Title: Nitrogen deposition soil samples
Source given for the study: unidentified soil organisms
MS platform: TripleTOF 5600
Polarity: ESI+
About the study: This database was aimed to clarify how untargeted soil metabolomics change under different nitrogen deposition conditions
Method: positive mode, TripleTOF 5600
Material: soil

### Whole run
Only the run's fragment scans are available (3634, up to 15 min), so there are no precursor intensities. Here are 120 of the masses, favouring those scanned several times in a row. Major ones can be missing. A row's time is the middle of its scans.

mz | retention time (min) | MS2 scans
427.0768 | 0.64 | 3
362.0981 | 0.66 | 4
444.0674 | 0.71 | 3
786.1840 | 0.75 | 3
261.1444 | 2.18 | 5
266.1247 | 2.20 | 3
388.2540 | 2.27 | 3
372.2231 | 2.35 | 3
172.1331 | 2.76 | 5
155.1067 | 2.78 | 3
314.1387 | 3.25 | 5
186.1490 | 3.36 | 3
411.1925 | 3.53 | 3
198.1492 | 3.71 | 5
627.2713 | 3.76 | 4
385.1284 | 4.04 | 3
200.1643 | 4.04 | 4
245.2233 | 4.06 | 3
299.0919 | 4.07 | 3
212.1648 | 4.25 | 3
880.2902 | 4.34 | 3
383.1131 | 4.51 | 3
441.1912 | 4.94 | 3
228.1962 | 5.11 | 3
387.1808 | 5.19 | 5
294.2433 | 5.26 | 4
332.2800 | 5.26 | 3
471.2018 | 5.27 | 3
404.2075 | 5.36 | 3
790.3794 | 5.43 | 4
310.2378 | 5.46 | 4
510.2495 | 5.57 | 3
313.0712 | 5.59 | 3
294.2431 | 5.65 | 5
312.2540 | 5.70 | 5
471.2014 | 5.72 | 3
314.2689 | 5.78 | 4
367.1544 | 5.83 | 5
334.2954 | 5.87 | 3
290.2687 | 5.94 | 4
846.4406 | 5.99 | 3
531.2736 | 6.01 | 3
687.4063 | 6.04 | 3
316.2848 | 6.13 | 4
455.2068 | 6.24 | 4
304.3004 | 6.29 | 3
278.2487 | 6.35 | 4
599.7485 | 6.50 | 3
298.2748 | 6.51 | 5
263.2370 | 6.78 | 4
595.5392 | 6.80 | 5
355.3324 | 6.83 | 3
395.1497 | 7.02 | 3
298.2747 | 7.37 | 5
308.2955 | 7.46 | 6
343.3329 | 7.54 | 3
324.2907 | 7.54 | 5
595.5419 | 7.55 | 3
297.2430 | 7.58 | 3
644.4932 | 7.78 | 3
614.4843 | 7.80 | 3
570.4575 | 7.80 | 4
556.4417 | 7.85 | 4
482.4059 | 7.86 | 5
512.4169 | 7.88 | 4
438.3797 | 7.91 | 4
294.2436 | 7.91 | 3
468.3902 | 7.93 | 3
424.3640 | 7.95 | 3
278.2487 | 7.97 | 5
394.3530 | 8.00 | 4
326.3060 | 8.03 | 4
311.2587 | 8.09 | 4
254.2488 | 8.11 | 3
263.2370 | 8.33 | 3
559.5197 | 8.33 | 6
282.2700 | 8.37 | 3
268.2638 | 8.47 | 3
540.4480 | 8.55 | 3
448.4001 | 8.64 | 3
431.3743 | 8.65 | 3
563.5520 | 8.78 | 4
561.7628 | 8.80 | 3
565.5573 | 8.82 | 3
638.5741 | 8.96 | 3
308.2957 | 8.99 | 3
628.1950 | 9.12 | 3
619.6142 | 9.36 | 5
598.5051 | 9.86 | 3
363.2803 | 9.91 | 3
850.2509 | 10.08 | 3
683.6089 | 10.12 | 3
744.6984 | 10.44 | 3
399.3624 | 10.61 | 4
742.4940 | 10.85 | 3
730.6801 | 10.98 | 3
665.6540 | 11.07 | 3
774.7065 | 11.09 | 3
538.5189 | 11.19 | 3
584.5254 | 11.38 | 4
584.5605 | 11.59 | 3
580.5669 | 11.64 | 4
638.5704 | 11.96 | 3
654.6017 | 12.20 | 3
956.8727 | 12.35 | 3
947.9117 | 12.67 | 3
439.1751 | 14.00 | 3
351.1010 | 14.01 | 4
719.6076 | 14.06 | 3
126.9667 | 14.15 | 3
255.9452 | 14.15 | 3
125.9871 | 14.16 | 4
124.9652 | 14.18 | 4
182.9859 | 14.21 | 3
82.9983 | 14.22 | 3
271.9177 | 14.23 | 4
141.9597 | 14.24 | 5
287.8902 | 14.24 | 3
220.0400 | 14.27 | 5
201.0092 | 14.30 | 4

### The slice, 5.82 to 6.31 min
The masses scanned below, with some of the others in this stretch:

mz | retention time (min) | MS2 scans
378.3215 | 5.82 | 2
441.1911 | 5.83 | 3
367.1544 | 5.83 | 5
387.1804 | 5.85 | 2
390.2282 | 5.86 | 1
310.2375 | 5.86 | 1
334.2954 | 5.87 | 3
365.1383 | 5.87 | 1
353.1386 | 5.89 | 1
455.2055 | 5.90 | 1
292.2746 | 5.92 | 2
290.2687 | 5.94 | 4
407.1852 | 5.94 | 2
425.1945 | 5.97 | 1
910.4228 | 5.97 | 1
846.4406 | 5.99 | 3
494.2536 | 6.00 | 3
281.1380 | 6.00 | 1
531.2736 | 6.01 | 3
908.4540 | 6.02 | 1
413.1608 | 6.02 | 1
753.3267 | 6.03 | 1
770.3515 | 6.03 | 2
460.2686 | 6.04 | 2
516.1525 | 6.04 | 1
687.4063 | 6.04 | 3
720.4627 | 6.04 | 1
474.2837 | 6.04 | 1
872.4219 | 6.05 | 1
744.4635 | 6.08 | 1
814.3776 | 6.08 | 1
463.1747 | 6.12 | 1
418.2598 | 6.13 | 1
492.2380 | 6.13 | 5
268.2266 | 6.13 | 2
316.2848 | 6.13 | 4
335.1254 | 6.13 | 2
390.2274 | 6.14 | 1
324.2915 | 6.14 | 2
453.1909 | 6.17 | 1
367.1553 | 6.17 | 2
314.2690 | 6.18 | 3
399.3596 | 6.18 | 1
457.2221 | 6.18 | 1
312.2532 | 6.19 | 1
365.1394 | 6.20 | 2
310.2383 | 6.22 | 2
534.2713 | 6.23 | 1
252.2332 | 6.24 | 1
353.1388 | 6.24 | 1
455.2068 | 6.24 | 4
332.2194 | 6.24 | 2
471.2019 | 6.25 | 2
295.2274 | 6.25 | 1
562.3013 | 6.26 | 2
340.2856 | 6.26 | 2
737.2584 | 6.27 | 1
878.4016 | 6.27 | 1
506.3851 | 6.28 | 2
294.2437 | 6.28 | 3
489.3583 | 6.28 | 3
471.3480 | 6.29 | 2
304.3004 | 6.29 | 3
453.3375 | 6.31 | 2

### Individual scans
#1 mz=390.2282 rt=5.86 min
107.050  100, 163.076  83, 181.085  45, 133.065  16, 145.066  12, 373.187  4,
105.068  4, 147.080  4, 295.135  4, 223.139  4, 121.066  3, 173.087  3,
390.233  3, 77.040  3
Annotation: C22H32NO5+; most likely C22H28O5 as [M+NH4]+. No structure assigned. Estimated probability 0.89. Class: Benzene and substituted derivatives.
Fragment ions:
107.050 C7H7O+
133.065 C9H9O+
145.066 C10H9O+
163.076 C10H11O2+
181.085 C10H13O3+
390.233 C22H32NO5+ (precursor)
Candidates for C22H28O5 [M+NH4]+, with the chance of each:
CC(C)OCC(O)COc1ccc(Cc2ccc(OCC3CO3)cc2)cc1 (in silico): 0.16
other: 0.84

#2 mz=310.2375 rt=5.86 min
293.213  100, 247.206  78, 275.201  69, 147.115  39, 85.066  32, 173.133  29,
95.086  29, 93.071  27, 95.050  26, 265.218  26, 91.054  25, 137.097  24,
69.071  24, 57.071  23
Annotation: Composition C18H32NO3+; not identified further. Estimated probability 0.99.
Fragment ions:
57.071 C4H9+
69.071 C5H9+
85.066 C5H9O+
91.054 C7H7+
93.071 C7H9+
95.050 C6H7O+
95.086 C7H11+
137.097 C9H13O+
247.206 C17H27O+ (loss of CH5NO2)
265.218 C17H29O2+ (loss of CH3NO)
275.201 C18H27O2+ (loss of H2O + NH3)
293.213 C18H29O3+ (loss of NH3)

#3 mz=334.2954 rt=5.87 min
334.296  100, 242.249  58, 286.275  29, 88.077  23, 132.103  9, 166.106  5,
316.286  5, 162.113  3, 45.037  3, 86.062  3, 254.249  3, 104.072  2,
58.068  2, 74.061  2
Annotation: C18H40NO4+; most likely C18H39NO4 as [M+H]+. No structure assigned. Estimated probability 0.93. Class: Organonitrogen compounds.
Fragment ions:
86.062 C4H8NO+
88.077 C4H10NO+
104.072 C4H10NO2+
132.103 C6H14NO2+
162.113 C7H16NO3+
166.106 C6H16NO4+
242.249 C15H32NO+ (loss of C3H8O3)
254.249 C16H32NO+
286.275 C17H36NO2+ (loss of CH4O2)
316.286 C18H38NO3+ (loss of H2O)
334.296 C18H40NO4+ (precursor)
Candidates for C18H39NO4 [M+H]+, with the chance of each:
CCCCCCCCCCCC[N+]([O-])(CCO)CCOCCO (in silico): 0.12
3-[2,3-dihydroxypropyl(dodecyl)amino]propane-1,2-diol, CCCCCCCCCCCCN(CC(O)CO)CC(O)CO: 0.11
other: 0.77

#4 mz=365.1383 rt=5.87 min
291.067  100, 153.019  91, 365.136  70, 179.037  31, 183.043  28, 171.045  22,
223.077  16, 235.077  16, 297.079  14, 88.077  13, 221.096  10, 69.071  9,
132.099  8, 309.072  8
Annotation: C22H21O5+; most likely C22H20O5 as [M+H]+. No structure assigned. Estimated probability 0.87.
Fragment ions:
69.071 C5H9+
153.019 C7H5O4+
171.045 C11H7O2+
183.043 C12H7O2+
221.096 C16H13O+
223.077 C15H11O2+
235.077 C16H11O2+
291.067 C18H11O4+ (loss of C4H10O)
297.079 C17H13O5+ (loss of C5H8)
365.136 C22H21O5+ (precursor)
Candidates for C22H20O5 [M+H]+, with the chance of each:
Abyssinoflavanone vi, CC(C)=CCc1cc(C2CC(=O)c3c(O)cc(O)cc3O2)cc2ccoc12: 0.48
other: 0.52

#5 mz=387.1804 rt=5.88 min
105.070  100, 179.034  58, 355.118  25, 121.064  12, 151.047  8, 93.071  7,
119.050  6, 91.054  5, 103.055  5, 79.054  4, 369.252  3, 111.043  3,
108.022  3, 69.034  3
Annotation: C22H27O6+; most likely C22H26O6 as [M+H]+. No structure assigned. Estimated probability 0.75.
Fragment ions:
91.054 C7H7+
93.071 C7H9+
103.055 C8H7+
105.070 C8H9+
119.050 C8H7O+
121.064 C8H9O+
179.034 C9H7O4+
Candidates for C22H26O6 [M+H]+, with the chance of each:
Cc1ccc(C2OC3COC(c4ccc(C)cc4)OC3C(C(O)CO)O2)cc1: 0.43
Cc1cccc(C2OC3COC(c4cccc(C)c4)OC3C(C(O)CO)O2)c1: 0.09
Cc1ccc(C2OC3COC(c4ccccc4C)OC3C(C(O)CO)O2)cc1: 0.08
other: 0.40

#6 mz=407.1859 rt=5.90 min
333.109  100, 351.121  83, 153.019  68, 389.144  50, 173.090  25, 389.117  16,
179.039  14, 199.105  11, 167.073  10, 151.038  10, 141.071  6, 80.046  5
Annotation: C25H27O5+; most likely C25H26O5 as [M+H]+. No structure assigned.

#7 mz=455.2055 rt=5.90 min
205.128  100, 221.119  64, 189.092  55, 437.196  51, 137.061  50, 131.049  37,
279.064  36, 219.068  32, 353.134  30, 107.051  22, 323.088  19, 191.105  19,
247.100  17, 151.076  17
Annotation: Tentative composition C24H32NaO7+. This scan alone may not settle the call. Estimated probability 0.69.
Fragment ions:
131.049 C9H7O+
137.061 C8H9O2+
151.076 C9H11O2+
189.092 C12H13O2+
191.105 C10H16NaO2+
219.068 C12H11O4+
221.119 C13H17O3+
279.064 C15H12NaO4+
323.088 C17H16NaO5+
353.134 C19H22NaO5+
437.196 C24H30NaO6+ (loss of H2O)

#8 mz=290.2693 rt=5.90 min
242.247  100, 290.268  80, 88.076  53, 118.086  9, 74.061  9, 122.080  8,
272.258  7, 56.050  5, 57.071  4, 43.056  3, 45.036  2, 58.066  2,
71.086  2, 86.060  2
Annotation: Tentative composition C16H36NO3+. Estimated probability 0.50.
Fragment ions:
56.050 C3H6N+
57.071 C4H9+
74.061 C3H8NO+
88.076 C4H10NO+
118.086 C5H12NO2+
122.080 C4H12NO3+
242.247 C15H32NO+ (loss of CH4O2)
272.258 C16H34NO2+ (loss of H2O)
290.268 C16H36NO3+ (precursor)
Candidates for C16H36NO3 [M]+, with the chance of each:
dodecyl-hydroxy-bis(2-hydroxyethyl)azanium, CCCCCCCCCCCC[N+](O)(CCO)CCO: 0.43
other: 0.57

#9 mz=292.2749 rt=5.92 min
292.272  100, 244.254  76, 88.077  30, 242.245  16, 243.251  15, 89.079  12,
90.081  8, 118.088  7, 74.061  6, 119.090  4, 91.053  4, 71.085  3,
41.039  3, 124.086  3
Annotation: Fragments with one fitting formula: 88.077 C4H10NO+, 74.061 C3H8NO+.

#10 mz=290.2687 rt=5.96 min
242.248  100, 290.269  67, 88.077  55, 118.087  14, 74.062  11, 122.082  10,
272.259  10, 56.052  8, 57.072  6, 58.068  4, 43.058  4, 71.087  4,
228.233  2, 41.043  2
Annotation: Tentative composition C16H36NO3+. Estimated probability 0.50.
Fragment ions:
74.062 C3H8NO+
88.077 C4H10NO+
118.087 C5H12NO2+
122.082 C4H12NO3+
242.248 C15H32NO+ (loss of CH4O2)
272.259 C16H34NO2+ (loss of H2O)
290.269 C16H36NO3+ (precursor)
Candidates for C16H36NO3 [M]+, with the chance of each:
dodecyl-hydroxy-bis(2-hydroxyethyl)azanium, CCCCCCCCCCCC[N+](O)(CCO)CCO: 0.43
other: 0.57

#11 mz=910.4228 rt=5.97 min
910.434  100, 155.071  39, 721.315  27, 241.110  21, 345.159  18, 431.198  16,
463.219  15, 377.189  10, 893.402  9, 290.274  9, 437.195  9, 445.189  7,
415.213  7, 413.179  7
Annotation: Precursor loses NH3 to 893.402.

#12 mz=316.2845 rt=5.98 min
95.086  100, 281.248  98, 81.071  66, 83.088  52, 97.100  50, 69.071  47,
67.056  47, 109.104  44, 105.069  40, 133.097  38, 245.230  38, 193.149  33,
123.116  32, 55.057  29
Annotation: C18H38NO3+; most likely C18H34O3 as [M+NH4]+. No structure assigned. Estimated probability 0.90.
Fragment ions:
69.071 C5H9+
81.071 C6H9+
95.086 C7H11+
105.069 C8H9+
123.116 C9H15+
281.248 C18H33O2+ (loss of H2O + NH3)

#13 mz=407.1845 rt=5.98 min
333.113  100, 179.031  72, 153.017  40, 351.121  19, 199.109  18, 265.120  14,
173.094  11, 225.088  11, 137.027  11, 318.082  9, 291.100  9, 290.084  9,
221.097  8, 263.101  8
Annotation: C25H27O5+; most likely C25H26O5 as [M+H]+. No structure assigned. This scan alone may not settle the call. Estimated probability 0.71.
Fragment ions:
153.017 C7H5O4+
221.097 C16H13O+
291.100 C19H15O3+
333.113 C21H17O4+ (loss of C4H10O)
351.121 C21H19O5+ (loss of C4H8)
Candidates, with the chance of each:
Mammeisin, CC(C)=CCc1c(O)c(C(=O)CC(C)C)c(O)c2c(-c3ccccc3)cc(=O)oc12 as [M+H]+: 0.18
Mammea A/BA, CC(C)=CCc1c(O)c(C(=O)CC(C)C)c2oc(=O)cc(-c3ccccc3)c2c1O as [M+H]+: 0.05
Mammea A/AB, (-)-, CCC(C)C(=O)c1c(O)c(CC=C(C)C)c2oc(=O)cc(-c3ccccc3)c2c1O as [M+H]+: 0.03
abyssinoflavanone VII, C=C(C)C(O)Cc1cc(C2CC(=O)c3c(O)cc(O)cc3O2)cc(CC=C(C)C)c1O as [M+H-H2O]+: 0.03
other: 0.71

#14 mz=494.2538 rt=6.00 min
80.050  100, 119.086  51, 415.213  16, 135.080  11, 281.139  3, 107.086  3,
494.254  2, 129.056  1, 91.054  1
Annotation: Fragments with one fitting formula: 80.050 C5H6N+. Formula candidates: C29H36NO6+, score 0.36.

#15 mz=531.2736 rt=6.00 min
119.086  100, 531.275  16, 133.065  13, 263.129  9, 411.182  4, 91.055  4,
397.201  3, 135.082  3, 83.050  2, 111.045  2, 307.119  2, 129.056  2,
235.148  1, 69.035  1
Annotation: Fragments with one fitting formula: 119.086 C9H11+. Formula candidates: C33H39O6+, score 0.37; C26H44O9P+, score 0.24.

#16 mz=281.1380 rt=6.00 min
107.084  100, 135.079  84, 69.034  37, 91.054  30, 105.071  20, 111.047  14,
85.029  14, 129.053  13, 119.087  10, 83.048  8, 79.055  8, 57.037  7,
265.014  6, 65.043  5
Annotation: Composition C15H21O5+; not identified further. Estimated probability 1.00.
Fragment ions:
69.034 C4H5O+
79.055 C6H7+
83.048 C5H7O+
85.029 C4H5O2+
91.054 C7H7+
105.071 C8H9+
107.084 C8H11+
119.087 C9H11+
135.079 C9H11O+
Candidates for C15H22O6 [M+H-H2O]+, with the chance of each:
Cc1ccc(C2OC(CO)C(O)C(C(O)CO)O2)cc1C: 0.27
Cc1ccc(C2OCC(O)C(C(O)C(O)CO)O2)cc1C: 0.09
Cc1ccc(C2OCC(O)C(C(O)C(O)CO)O2)c(C)c1: 0.07
other: 0.57

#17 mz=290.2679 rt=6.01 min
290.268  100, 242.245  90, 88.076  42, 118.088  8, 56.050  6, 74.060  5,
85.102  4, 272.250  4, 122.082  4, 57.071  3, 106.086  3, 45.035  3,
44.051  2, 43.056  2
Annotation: Tentative composition C16H36NO3+.

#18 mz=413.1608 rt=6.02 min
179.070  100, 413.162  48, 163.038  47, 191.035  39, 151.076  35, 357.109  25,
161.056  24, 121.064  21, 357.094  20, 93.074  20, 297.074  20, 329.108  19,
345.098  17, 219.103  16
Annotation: Tentative composition C23H25O7+. Estimated probability 0.59.
Fragment ions:
121.064 C8H9O+
151.076 C9H11O2+
179.070 C10H11O3+
191.035 C10H7O4+
219.103 C13H15O3+
297.074 C17H13O5+
345.098 C18H17O7+ (loss of C5H8)
357.094 C19H17O7+ (loss of C4H8)
413.162 C23H25O7+ (precursor)

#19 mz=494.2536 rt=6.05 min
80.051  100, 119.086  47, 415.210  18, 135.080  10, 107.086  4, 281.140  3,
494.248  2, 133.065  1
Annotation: Fragments with one fitting formula: 119.086 C9H11+, 80.051 C5H6N+. Formula candidates: C29H36NO6+, score 0.37.

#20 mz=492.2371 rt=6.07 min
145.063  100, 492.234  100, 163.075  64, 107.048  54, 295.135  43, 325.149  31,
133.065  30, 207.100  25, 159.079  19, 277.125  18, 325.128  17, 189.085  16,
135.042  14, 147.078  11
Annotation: Composition C29H34NO6+; not identified further. Estimated probability 0.99.
Fragment ions:
107.048 C7H7O+
133.065 C9H9O+
159.079 C11H11O+
163.075 C10H11O2+
277.125 C19H17O2+
295.135 C19H19O3+
492.234 C29H34NO6+ (precursor)

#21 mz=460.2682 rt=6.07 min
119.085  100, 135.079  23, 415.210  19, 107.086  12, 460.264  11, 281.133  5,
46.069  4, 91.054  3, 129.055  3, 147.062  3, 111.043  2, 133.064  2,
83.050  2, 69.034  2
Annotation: Precursor loses C2H7N to 415.210. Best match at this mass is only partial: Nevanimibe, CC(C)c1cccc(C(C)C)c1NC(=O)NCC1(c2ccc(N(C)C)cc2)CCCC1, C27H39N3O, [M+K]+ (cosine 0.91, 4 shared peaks).

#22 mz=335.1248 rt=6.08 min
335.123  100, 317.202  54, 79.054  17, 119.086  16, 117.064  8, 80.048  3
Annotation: Tentative composition C19H20NaO4+. This scan alone may not settle the call.

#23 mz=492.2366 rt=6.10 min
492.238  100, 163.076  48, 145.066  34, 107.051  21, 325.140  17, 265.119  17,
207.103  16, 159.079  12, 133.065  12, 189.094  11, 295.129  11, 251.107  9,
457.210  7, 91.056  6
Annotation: C29H34NO6+; most likely C29H30O6 as [M+NH4]+. No structure assigned. Estimated probability 0.98.
Fragment ions:
91.056 C7H7+
107.051 C7H7O+
133.065 C9H9O+
145.066 C10H9O+
159.079 C11H11O+
163.076 C10H11O2+
207.103 C12H15O3+
251.107 C17H15O2+
492.238 C29H34NO6+ (precursor)
Candidates for C29H30O6 [M+NH4]+, with the chance of each:
CC(c1ccc(OCC2CO2)cc1)(c1ccc(OCC2CO2)cc1)c1ccc(OCC2CO2)cc1: 0.12
c1cc(OCC2CO2)ccc1Cc1ccc(OCC2CO2)c(Cc2ccc(OCC3CO3)cc2)c1: 0.05
other: 0.83

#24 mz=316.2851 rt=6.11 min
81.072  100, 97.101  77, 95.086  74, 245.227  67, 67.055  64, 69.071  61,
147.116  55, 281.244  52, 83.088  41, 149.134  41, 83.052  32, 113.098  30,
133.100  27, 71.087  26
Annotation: C18H38NO3+; most likely C18H34O3 as [M+NH4]+. No structure assigned. Estimated probability 0.76.
Fragment ions:
67.055 C5H7+
69.071 C5H9+
71.087 C5H11+
95.086 C7H11+
97.101 C7H13+
133.100 C10H13+
147.116 C11H15+
149.134 C11H17+
245.227 C18H29+

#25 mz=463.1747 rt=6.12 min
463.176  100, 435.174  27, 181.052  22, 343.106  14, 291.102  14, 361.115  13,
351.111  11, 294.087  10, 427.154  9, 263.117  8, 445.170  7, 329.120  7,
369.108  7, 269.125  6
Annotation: Precursor loses 2 H2O to 427.154.

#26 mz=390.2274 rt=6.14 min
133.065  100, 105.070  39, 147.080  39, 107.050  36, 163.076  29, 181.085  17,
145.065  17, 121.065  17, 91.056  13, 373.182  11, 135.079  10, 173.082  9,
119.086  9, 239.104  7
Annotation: Composition C22H32NO5+; not identified further. Estimated probability 0.99.
Fragment ions:
91.056 C7H7+
105.070 C8H9+
107.050 C7H7O+
119.086 C9H11+
121.065 C8H9O+
133.065 C9H9O+
145.065 C10H9O+
147.080 C10H11O+
163.076 C10H11O2+
173.082 C8H13O4+
181.085 C10H13O3+

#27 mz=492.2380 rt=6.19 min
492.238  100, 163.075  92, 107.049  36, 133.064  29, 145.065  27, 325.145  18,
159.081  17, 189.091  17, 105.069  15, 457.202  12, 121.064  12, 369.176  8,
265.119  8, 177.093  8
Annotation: C29H34NO6+; most likely C29H30O6 as [M+NH4]+. No structure assigned. Estimated probability 0.95.
Fragment ions:
105.069 C8H9+
107.049 C7H7O+
121.064 C8H9O+
133.064 C9H9O+
145.065 C10H9O+
159.081 C11H11O+
163.075 C10H11O2+
177.093 C11H13O2+
189.091 C12H13O2+
325.145 C20H21O4+
457.202 C29H29O5+ (loss of H2O + NH3)
492.238 C29H34NO6+ (precursor)
Candidates for C29H30O6 [M+NH4]+, with the chance of each:
c1ccc(OCC2CO2)c(Cc2cccc(Cc3ccccc3OCC3CO3)c2OCC2CO2)c1: 0.09
CC(c1ccc(OCC2CO2)cc1)(c1ccc(OCC2CO2)cc1)c1ccc(OCC2CO2)cc1: 0.06
c1cc(OCC2CO2)ccc1Cc1ccc(Cc2ccc(OCC3CO3)cc2)c(OCC2CO2)c1: 0.04
other: 0.81

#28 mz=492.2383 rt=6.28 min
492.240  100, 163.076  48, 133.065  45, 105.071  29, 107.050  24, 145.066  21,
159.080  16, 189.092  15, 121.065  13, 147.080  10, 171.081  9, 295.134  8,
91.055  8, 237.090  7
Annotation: C29H34NO6+; most likely C29H30O6 as [M+NH4]+. No structure assigned. Estimated probability 0.95.
Fragment ions:
91.055 C7H7+
105.071 C8H9+
107.050 C7H7O+
121.065 C8H9O+
133.065 C9H9O+
145.066 C10H9O+
147.080 C10H11O+
159.080 C11H11O+
163.076 C10H11O2+
171.081 C12H11O+
189.092 C12H13O2+
237.090 C16H13O2+
295.134 C19H19O3+
492.240 C29H34NO6+ (precursor)
Candidates for C29H30O6 [M+NH4]+, with the chance of each:
c1ccc(OCC2CO2)c(Cc2cccc(Cc3ccccc3OCC3CO3)c2OCC2CO2)c1: 0.09
CC(c1ccc(OCC2CO2)cc1)(c1ccc(OCC2CO2)cc1)c1ccc(OCC2CO2)cc1: 0.06
c1cc(OCC2CO2)ccc1Cc1ccc(Cc2ccc(OCC3CO3)cc2)c(OCC2CO2)c1: 0.04
other: 0.81

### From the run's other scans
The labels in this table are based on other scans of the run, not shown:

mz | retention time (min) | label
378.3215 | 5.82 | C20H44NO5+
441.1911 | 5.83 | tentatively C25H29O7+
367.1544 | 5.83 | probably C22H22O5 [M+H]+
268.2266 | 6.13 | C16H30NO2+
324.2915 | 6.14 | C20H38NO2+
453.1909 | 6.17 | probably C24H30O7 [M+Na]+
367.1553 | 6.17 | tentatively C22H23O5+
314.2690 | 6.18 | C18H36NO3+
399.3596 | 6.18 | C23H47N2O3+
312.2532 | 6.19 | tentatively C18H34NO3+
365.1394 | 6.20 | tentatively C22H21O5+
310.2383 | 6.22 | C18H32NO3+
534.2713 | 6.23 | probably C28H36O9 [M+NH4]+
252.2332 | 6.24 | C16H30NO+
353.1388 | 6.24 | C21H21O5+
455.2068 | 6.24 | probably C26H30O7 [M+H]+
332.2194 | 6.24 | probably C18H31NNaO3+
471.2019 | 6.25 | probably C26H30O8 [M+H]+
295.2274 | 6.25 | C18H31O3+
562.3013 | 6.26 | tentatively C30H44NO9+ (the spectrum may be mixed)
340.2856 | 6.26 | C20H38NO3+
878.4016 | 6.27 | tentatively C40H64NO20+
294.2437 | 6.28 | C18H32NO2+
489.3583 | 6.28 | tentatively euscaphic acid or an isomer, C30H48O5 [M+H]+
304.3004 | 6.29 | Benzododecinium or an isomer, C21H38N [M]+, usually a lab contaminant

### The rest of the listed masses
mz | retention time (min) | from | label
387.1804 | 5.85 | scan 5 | probably C22H26O6 [M+H]+
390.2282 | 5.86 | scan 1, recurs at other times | probably C22H28O5 [M+NH4]+ (perhaps background, or a peak's tail)
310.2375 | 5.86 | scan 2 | C18H32NO3+
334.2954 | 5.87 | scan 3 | probably C18H39NO4 [M+H]+
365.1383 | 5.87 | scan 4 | probably C22H20O5 [M+H]+
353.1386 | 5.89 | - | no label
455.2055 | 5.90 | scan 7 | tentatively C24H32NaO7+
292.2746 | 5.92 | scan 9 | no label
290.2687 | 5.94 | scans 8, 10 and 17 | tentatively C16H36NO3+
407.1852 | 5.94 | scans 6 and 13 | probably C25H26O5 [M+H]+
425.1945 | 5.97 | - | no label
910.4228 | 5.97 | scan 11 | no label
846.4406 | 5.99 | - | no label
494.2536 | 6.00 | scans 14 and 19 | no label
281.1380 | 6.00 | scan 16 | C15H21O5+
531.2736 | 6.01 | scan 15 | no label
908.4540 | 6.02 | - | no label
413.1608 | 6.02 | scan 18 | tentatively C23H25O7+
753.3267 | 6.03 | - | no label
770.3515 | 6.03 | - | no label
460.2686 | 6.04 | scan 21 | no label
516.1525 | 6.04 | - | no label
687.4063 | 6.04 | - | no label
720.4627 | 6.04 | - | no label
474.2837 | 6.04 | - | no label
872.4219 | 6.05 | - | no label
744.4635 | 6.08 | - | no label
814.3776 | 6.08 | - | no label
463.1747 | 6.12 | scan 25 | no label
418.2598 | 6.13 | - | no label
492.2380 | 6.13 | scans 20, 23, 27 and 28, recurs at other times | probably C29H30O6 [M+NH4]+ (perhaps background, or a peak's tail)
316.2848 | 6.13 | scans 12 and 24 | probably C18H34O3 [M+NH4]+
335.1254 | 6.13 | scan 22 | tentatively C19H20NaO4+
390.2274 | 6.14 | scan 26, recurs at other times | C22H32NO5+ (perhaps background, or a peak's tail)
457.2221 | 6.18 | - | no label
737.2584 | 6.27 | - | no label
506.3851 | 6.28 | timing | probably [M+NH4]+ of the molecule that gives 489.3583 (tentatively euscaphic acid or an isomer)
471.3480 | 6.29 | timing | probably [M+H-H2O]+ of the molecule that gives 489.3583 (tentatively euscaphic acid or an isomer)
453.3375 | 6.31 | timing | probably [M+H-2H2O]+ of the molecule that gives 489.3583 (tentatively euscaphic acid or an isomer)

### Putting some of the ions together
- At 6.28 min, 4 masses probably come from one molecule, tentatively euscaphic acid or an isomer (C30H48O5): 489.3583 [M+H]+, 506.3851 [M+NH4]+, 471.3480 [M+H-H2O]+ and 453.3375 [M+H-2H2O]+.